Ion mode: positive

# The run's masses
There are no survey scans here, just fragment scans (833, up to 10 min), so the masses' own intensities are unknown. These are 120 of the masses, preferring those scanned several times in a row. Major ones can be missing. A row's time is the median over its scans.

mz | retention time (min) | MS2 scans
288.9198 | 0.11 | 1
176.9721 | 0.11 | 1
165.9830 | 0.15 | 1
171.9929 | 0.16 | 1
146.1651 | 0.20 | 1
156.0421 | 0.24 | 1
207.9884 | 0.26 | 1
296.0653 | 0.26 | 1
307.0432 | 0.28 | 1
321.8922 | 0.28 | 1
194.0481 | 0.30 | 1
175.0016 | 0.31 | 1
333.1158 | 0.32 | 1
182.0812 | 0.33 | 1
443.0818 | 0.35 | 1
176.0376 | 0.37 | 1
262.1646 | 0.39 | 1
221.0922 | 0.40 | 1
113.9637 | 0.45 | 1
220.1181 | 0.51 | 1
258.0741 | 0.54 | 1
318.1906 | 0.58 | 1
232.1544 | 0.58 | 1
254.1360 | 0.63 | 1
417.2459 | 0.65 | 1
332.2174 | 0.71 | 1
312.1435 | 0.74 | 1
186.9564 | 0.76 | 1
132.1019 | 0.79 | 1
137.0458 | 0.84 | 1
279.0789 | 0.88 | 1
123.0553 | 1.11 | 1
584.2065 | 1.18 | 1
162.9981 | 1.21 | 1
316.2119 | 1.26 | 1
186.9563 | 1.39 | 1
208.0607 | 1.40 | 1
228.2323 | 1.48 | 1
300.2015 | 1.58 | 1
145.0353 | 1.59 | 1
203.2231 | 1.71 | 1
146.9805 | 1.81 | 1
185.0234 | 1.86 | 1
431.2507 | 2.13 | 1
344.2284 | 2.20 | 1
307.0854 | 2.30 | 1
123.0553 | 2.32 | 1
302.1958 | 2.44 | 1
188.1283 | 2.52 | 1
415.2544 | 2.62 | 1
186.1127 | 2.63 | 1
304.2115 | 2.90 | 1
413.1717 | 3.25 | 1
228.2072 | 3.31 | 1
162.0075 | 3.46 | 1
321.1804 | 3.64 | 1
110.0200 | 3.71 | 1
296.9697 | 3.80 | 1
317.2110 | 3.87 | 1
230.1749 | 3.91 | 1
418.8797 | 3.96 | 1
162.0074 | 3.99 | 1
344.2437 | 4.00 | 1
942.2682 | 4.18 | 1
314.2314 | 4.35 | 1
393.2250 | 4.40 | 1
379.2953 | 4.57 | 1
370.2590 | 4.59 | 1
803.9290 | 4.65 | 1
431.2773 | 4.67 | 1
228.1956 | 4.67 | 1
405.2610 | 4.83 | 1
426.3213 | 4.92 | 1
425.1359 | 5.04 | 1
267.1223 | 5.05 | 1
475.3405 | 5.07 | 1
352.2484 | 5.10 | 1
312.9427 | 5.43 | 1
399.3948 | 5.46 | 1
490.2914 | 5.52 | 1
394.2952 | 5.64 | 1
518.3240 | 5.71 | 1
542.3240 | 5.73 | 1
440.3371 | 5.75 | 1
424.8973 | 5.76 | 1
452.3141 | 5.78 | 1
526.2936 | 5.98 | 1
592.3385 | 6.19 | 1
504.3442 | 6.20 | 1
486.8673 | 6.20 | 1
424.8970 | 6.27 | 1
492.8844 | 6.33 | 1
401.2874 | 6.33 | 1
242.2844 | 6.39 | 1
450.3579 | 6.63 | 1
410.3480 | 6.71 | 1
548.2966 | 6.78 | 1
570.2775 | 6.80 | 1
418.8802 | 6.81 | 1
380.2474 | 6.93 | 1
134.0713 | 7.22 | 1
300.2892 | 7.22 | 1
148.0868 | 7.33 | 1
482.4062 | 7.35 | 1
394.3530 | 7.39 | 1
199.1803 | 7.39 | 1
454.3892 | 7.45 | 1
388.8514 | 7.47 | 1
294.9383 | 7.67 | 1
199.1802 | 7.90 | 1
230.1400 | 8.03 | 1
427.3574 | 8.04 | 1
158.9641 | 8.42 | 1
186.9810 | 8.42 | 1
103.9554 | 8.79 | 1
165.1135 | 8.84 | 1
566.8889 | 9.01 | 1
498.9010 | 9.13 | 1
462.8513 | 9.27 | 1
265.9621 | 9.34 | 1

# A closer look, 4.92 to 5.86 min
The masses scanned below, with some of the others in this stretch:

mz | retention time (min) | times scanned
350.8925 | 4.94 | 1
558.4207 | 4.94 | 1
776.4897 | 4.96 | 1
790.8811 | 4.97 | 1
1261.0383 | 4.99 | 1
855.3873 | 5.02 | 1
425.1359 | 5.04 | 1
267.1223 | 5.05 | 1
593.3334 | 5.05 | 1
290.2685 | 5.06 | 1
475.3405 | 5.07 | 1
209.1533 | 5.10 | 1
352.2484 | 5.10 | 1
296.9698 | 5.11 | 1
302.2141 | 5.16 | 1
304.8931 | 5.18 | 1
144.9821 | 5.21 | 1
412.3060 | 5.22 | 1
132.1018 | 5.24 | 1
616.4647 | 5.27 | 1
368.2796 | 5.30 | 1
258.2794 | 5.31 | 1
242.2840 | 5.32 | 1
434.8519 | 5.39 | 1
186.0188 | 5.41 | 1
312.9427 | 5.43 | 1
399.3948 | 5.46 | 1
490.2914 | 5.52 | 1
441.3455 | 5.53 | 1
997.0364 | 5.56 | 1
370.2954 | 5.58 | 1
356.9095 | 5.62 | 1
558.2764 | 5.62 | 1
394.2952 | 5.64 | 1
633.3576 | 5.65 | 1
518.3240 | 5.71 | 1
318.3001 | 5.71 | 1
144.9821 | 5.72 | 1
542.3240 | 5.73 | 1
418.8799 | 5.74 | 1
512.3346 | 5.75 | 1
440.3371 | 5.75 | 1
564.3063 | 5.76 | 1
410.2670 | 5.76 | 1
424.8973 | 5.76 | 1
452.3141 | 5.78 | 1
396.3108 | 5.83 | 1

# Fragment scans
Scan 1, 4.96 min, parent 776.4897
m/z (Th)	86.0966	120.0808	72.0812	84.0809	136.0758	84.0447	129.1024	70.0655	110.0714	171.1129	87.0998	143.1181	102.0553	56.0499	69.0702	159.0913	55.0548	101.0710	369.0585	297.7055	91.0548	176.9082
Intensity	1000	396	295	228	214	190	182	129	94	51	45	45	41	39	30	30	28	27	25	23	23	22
By mass alone: 171.1129 C8H15N2O2+, 136.0758 C8H10NO+, 129.1024 C6H13N2O+, 120.0808 C8H10N+, 110.0714 C5H8N3+, 86.0966 C5H12N+, 84.0809 C5H10N+, 84.0447 C4H6NO+, 72.0812 C4H10N+, 70.0655 C4H8N+. Often a marker: 136.0758 (tyrosine immonium), 120.0808 (phenylalanine immonium), 86.0966 (leucine or isoleucine immonium); isomers are possible. Formula: undetermined. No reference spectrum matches.

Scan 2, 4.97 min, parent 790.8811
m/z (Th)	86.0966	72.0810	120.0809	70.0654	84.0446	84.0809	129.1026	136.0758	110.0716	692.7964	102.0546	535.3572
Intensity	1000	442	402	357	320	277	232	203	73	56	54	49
By mass alone: 136.0758 C8H10NO+, 129.1026 C6H13N2O+, 120.0809 C8H10N+, 110.0716 C5H8N3+, 102.0546 C4H8NO2+, 86.0966 C5H12N+, 84.0809 C5H10N+, 84.0446 C4H6NO+, 72.0810 C4H10N+, 70.0654 C4H8N+. Often a marker: 136.0758 (tyrosine immonium), 120.0809 (phenylalanine immonium), 86.0966 (leucine or isoleucine immonium); isomers are possible. Formula: undetermined. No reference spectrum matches.

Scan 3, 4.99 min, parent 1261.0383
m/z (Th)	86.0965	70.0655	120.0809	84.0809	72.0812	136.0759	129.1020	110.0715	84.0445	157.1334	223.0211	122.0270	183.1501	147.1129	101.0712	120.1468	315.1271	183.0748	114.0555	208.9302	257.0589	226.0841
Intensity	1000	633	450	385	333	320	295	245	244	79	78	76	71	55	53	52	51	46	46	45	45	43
By mass alone: 157.1334 C8H17N2O+, 147.1129 C6H15N2O2+, 136.0759 C8H10NO+, 129.1020 C6H13N2O+, 120.0809 C8H10N+, 110.0715 C5H8N3+, 101.0712 C4H9N2O+, 86.0965 C5H12N+, 84.0809 C5H10N+, 84.0445 C4H6NO+, 72.0812 C4H10N+, 70.0655 C4H8N+. Often a marker: 136.0759 (tyrosine immonium), 120.0809 (phenylalanine immonium), 110.0715 (histidine immonium); isomers are possible. Formula: undetermined. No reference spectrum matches.

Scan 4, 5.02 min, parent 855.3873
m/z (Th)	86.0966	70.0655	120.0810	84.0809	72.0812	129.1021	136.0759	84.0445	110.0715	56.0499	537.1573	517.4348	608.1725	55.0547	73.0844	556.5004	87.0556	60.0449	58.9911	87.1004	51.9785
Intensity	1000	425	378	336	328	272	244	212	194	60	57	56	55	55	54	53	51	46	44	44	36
By mass alone: 136.0759 C8H10NO+, 129.1021 C6H13N2O+, 120.0810 C8H10N+, 110.0715 C5H8N3+, 87.0556 C3H7N2O+, 86.0966 C5H12N+, 84.0809 C5H10N+, 84.0445 C4H6NO+, 72.0812 C4H10N+, 70.0655 C4H8N+, 56.0499 C3H6N+, 55.0547 C4H7+. Often a marker: 136.0759 (tyrosine immonium), 120.0810 (phenylalanine immonium), 110.0715 (histidine immonium); isomers are possible. Formula: undetermined. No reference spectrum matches.

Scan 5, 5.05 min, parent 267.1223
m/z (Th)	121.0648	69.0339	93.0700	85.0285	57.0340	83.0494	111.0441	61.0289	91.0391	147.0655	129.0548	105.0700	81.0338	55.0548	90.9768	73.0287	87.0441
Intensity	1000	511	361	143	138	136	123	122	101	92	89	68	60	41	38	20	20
Composition C14H19O5+; not identified further. Confidence 1.00.
Possible structures for C14H20O6 [M+H-H2O]+ (probability):
Cc1ccc(C2OC(CO)C(O)C(C(O)CO)O2)cc1: 6%
Cc1ccc(C2OCC(O)C(C(O)C(O)CO)O2)cc1: 6%
other: 88%
Assigned peaks:
m/z 55.0548 C4H7+
m/z 57.0340 C3H5O+
m/z 61.0289 C2H5O2+
m/z 69.0339 C4H5O+
m/z 81.0338 C5H5O+
m/z 83.0494 C5H7O+
m/z 85.0285 C4H5O2+
m/z 91.0391 C3H7O3+
m/z 93.0700 C7H9+
m/z 105.0700 C8H9+
m/z 111.0441 C6H7O2+
m/z 121.0648 C8H9O+
m/z 129.0548 C6H9O3+
m/z 147.0655 C6H11O4+

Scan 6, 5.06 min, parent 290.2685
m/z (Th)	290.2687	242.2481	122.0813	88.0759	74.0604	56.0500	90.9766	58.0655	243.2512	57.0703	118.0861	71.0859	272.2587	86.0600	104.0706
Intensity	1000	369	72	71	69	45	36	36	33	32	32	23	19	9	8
Composition C16H36NO3+; not identified further. Confidence 0.99. Likely class: Organonitrogen compounds.
Assigned peaks:
m/z 56.0500 C3H6N+
m/z 57.0703 C4H9+
m/z 58.0655 C3H8N+
m/z 71.0859 C5H11+
m/z 74.0604 C3H8NO+
m/z 88.0759 C4H10NO+
m/z 118.0861 C5H12NO2+
m/z 122.0813 C4H12NO3+
m/z 242.2481 C15H32NO+ (CH4O2 lost)
m/z 272.2587 C16H34NO2+ (H2O lost)
m/z 290.2687 precursor

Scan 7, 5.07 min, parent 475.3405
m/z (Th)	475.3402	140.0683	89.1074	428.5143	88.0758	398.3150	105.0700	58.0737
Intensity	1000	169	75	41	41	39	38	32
By mass alone: 105.0700 C8H9+, 89.1074 C4H13N2+, 88.0758 C4H10NO+. Formula: undetermined. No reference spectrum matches.

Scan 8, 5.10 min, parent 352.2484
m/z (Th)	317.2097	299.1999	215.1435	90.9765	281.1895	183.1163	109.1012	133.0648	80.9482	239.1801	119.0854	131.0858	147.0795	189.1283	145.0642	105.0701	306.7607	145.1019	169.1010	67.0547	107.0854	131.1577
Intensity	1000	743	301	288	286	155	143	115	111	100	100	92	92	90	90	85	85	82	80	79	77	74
Composition C20H34NO4+; not identified further.

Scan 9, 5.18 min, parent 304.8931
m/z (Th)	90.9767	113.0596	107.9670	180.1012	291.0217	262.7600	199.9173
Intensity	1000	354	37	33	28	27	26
Reads as inorganic or metal-containing ion. Confidence 0.80.

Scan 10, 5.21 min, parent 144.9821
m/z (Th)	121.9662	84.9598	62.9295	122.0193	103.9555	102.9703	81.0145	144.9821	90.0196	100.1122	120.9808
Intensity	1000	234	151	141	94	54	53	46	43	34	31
Reads as inorganic or metal-containing ion. Confidence 0.80.

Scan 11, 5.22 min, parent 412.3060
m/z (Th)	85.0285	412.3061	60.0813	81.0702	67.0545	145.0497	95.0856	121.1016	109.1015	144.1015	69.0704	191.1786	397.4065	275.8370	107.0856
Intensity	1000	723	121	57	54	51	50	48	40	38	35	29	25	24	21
[M+H]+ of CAR 16:2;O, C23H41NO5 (rule-based lipid annotation). Only the carbons, unsaturation and extra oxygens of the chain are known.
Assigned peaks:
m/z 60.0813 C3H10N+
m/z 67.0545 C5H7+
m/z 81.0702 C6H9+
m/z 85.0285 C4H5O2+
m/z 95.0856 C7H11+
m/z 109.1015 C8H13+
m/z 121.1016 C9H13+
m/z 145.0497 C6H9O4+
m/z 412.3061 precursor

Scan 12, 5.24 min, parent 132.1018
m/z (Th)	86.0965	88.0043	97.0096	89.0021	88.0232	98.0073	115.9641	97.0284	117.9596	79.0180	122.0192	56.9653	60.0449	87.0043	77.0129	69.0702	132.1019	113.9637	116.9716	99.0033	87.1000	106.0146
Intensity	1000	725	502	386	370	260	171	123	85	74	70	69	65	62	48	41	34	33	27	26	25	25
C6H14NO2+; most likely C6H13NO2 as [M+H]+. No structure assigned. Much of the strong signal is not assigned to this ion.

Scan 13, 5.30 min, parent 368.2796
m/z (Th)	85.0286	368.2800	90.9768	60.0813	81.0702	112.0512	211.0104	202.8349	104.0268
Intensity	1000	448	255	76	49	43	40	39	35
Composition C21H38NO4+; not identified further. Confidence 0.99. Likely class: Fatty Acyls.
Assigned peaks:
m/z 60.0813 C3H10N+
m/z 81.0702 C6H9+
m/z 85.0286 C4H5O2+
m/z 368.2800 precursor

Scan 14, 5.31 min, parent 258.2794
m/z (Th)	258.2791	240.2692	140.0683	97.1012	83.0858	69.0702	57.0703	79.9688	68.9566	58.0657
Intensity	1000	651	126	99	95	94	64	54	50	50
C16H36NO+; most likely C16H35NO as [M+H]+. No structure assigned. Confidence 0.97.
Possible structures for C16H35NO [M+H]+ (probability):
1-aminohexadecan-2-ol, CCCCCCCCCCCCCCC(O)CN: 13%
CCCCCCCCCCCCC(O)CCCN (in silico): 3%
other: 84%
Assigned peaks:
m/z 57.0703 C4H9+
m/z 58.0657 C3H8N+
m/z 69.0702 C5H9+
m/z 83.0858 C6H11+
m/z 97.1012 C7H13+
m/z 240.2692 C16H34N+ (H2O lost)
m/z 258.2791 precursor

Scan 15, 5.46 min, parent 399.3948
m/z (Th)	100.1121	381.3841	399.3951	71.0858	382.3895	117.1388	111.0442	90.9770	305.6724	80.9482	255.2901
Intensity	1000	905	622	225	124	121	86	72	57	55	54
C24H51N2O2+; most likely C24H50N2O2 as [M+H]+. No structure assigned. Confidence 0.98. Likely class: Fatty Acyls.
Assigned peaks:
m/z 71.0858 C5H11+
m/z 100.1121 C6H14N+
m/z 111.0442 C6H7O2+
m/z 117.1388 C6H17N2+
m/z 381.3841 C24H49N2O+ (H2O lost)
m/z 399.3951 precursor

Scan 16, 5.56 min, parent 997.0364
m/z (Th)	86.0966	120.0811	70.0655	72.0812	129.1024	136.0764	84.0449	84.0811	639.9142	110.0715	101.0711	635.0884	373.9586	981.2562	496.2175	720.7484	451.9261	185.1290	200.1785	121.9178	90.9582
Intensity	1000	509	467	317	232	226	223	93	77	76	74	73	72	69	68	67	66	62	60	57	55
By mass alone: 129.1024 C6H13N2O+, 120.0811 C8H10N+, 110.0715 C5H8N3+, 101.0711 C4H9N2O+, 86.0966 C5H12N+, 84.0811 C5H10N+, 84.0449 C4H6NO+, 72.0812 C4H10N+, 70.0655 C4H8N+. Often a marker: 120.0811 (phenylalanine immonium), 86.0966 (leucine or isoleucine immonium), 84.0449 (glutamate or glutamine fragment); isomers are possible. Formula: undetermined. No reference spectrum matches.

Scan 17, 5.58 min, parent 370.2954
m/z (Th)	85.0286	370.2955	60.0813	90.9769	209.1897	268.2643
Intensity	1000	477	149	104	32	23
acylcarnitine; CAR 14:1; C21H39NO4; [M+H]+.
Assigned peaks:
m/z 60.0813 C3H10N+
m/z 85.0286 C4H5O2+
m/z 370.2955 precursor

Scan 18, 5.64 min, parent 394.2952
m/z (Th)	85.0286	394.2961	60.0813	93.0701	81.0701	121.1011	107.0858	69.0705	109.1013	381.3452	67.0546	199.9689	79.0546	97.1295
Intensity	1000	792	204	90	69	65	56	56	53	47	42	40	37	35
Composition C23H40NO4+; not identified further. Confidence 1.00. Likely class: Fatty Acyls.
Assigned peaks:
m/z 60.0813 C3H10N+
m/z 67.0546 C5H7+
m/z 69.0705 C5H9+
m/z 81.0701 C6H9+
m/z 85.0286 C4H5O2+
m/z 93.0701 C7H9+
m/z 107.0858 C8H11+
m/z 109.1013 C8H13+
m/z 121.1011 C9H13+
m/z 394.2961 precursor

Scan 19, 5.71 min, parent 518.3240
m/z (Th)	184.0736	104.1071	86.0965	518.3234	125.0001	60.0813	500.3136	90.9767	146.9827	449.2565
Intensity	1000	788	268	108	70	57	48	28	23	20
C26H49NO7P+; most likely C26H48NO7P as [M+H]+. No structure assigned. Confidence 0.90. Likely class: Glycerophospholipids.
Assigned peaks:
m/z 60.0813 C3H10N+
m/z 86.0965 C5H12N+
m/z 104.1071 C5H14NO+
m/z 125.0001 C2H6O4P+
m/z 184.0736 C5H15NO4P+
m/z 500.3136 C26H47NO6P+ (H2O lost)
m/z 518.3234 precursor

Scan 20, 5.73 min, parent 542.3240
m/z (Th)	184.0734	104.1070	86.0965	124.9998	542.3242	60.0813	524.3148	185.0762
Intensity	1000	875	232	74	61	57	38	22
lysophosphatidylcholine; LPC 20:5; C28H48NO7P; [M+H]+.
Assigned peaks:
m/z 60.0813 C3H10N+
m/z 86.0965 C5H12N+
m/z 104.1070 C5H14NO+
m/z 124.9998 C2H6O4P+
m/z 184.0734 C5H15NO4P+
m/z 542.3242 precursor

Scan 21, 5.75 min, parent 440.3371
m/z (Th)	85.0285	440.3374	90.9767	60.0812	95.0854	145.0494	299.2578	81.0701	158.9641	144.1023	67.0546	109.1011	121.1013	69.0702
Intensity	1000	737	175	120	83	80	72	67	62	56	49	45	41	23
Fragments are those of a acylcarnitine. Mass fits CAR 18:2;O, C25H45NO5, as [M+H]+.
Assigned peaks:
m/z 60.0812 C3H10N+
m/z 67.0546 C5H7+
m/z 81.0701 C6H9+
m/z 85.0285 C4H5O2+
m/z 95.0854 C7H11+
m/z 109.1011 C8H13+
m/z 121.1013 C9H13+
m/z 144.1023 C7H14NO2+
m/z 145.0494 C6H9O4+
m/z 299.2578 C18H35O3+
m/z 440.3374 precursor

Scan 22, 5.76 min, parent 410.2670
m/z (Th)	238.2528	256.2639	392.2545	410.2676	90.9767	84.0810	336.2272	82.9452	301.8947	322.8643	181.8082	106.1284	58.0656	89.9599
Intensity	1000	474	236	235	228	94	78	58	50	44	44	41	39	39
Lipid LPE O-14:1 (C19H40NO6P, [M+H]+); chains and positions are not fixed. Confidence 0.90.
Assigned peaks:
m/z 84.0810 C5H10N+
m/z 238.2528 C16H32N+
m/z 256.2639 C16H34NO+
m/z 410.2676 precursor

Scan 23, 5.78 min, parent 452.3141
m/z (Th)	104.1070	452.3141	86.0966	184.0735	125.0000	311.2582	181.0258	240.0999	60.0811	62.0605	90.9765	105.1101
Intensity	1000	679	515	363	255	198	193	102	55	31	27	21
C22H47NO6P+; most likely C22H46NO6P as [M+H]+. No structure assigned. Confidence 0.97. Likely class: Glycerophospholipids.
Assigned peaks:
m/z 60.0811 C3H10N+
m/z 86.0966 C5H12N+
m/z 104.1070 C5H14NO+
m/z 125.0000 C2H6O4P+
m/z 181.0258 C5H10O5P+
m/z 184.0735 C5H15NO4P+
m/z 240.0999 C8H19NO5P+
m/z 311.2582 C19H35O3+
m/z 452.3141 precursor

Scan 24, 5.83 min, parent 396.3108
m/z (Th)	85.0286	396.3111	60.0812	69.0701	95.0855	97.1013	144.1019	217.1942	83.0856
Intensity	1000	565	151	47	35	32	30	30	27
Composition C23H42NO4+; not identified further. Confidence 1.00. Likely class: Fatty Acyls.
Assigned peaks:
m/z 60.0812 C3H10N+
m/z 69.0701 C5H9+
m/z 85.0286 C4H5O2+
m/z 396.3111 precursor

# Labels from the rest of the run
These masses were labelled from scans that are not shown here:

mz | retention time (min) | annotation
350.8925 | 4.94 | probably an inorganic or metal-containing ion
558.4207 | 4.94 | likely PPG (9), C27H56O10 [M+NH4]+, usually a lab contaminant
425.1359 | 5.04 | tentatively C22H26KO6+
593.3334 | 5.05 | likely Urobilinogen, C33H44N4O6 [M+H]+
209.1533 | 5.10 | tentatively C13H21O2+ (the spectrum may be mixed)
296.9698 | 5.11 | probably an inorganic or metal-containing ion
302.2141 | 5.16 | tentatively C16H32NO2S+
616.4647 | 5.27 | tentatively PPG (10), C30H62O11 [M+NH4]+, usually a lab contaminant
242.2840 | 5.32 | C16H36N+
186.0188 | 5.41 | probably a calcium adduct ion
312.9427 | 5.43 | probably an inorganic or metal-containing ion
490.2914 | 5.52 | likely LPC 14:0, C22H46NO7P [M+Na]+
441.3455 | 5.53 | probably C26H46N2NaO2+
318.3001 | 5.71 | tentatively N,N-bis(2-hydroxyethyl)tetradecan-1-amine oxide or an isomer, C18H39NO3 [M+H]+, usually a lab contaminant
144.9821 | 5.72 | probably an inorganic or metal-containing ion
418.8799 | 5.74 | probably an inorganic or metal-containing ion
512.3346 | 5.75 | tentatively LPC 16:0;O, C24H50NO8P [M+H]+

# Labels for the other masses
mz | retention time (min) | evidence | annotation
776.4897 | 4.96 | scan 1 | unknown
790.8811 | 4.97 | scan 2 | unknown
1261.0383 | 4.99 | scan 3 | unknown
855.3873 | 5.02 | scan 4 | unknown
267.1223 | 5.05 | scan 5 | C14H19O5+
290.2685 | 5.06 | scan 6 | C16H36NO3+
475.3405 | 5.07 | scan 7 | unknown
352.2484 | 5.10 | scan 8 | probably C20H34NO4+
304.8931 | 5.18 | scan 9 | probably an inorganic or metal-containing ion
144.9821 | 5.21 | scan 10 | probably an inorganic or metal-containing ion
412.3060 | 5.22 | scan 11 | CAR 16:2;O, C23H41NO5 [M+H]+
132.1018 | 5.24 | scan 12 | probably C6H13NO2 [M+H]+ (the spectrum may be mixed)
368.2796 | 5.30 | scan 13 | C21H38NO4+
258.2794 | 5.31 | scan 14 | probably C16H35NO [M+H]+
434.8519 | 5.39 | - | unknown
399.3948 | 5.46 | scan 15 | probably C24H50N2O2 [M+H]+
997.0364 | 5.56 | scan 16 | unknown
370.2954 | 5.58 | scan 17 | CAR 14:1, C21H39NO4 [M+H]+
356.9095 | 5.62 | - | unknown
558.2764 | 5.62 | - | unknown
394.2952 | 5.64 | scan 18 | C23H40NO4+
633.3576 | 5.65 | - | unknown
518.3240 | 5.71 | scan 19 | probably C26H48NO7P [M+H]+
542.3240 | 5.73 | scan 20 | LPC 20:5, C28H48NO7P [M+H]+
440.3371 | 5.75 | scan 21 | CAR 18:2;O, C25H45NO5 [M+H]+
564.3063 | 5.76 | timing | probably [M+Na]+ of the molecule that gives 542.3240 (LPC 20:5)
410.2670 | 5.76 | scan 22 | LPE O-14:1, C19H40NO6P [M+H]+
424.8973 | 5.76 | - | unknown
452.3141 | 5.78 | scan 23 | probably C22H46NO6P [M+H]+
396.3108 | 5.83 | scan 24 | C23H42NO4+

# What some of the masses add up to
- At 5.73 min, 2 masses probably come from one molecule, LPC 20:5 (C28H48NO7P): 542.3240 [M+H]+ and 564.3063 [M+Na]+.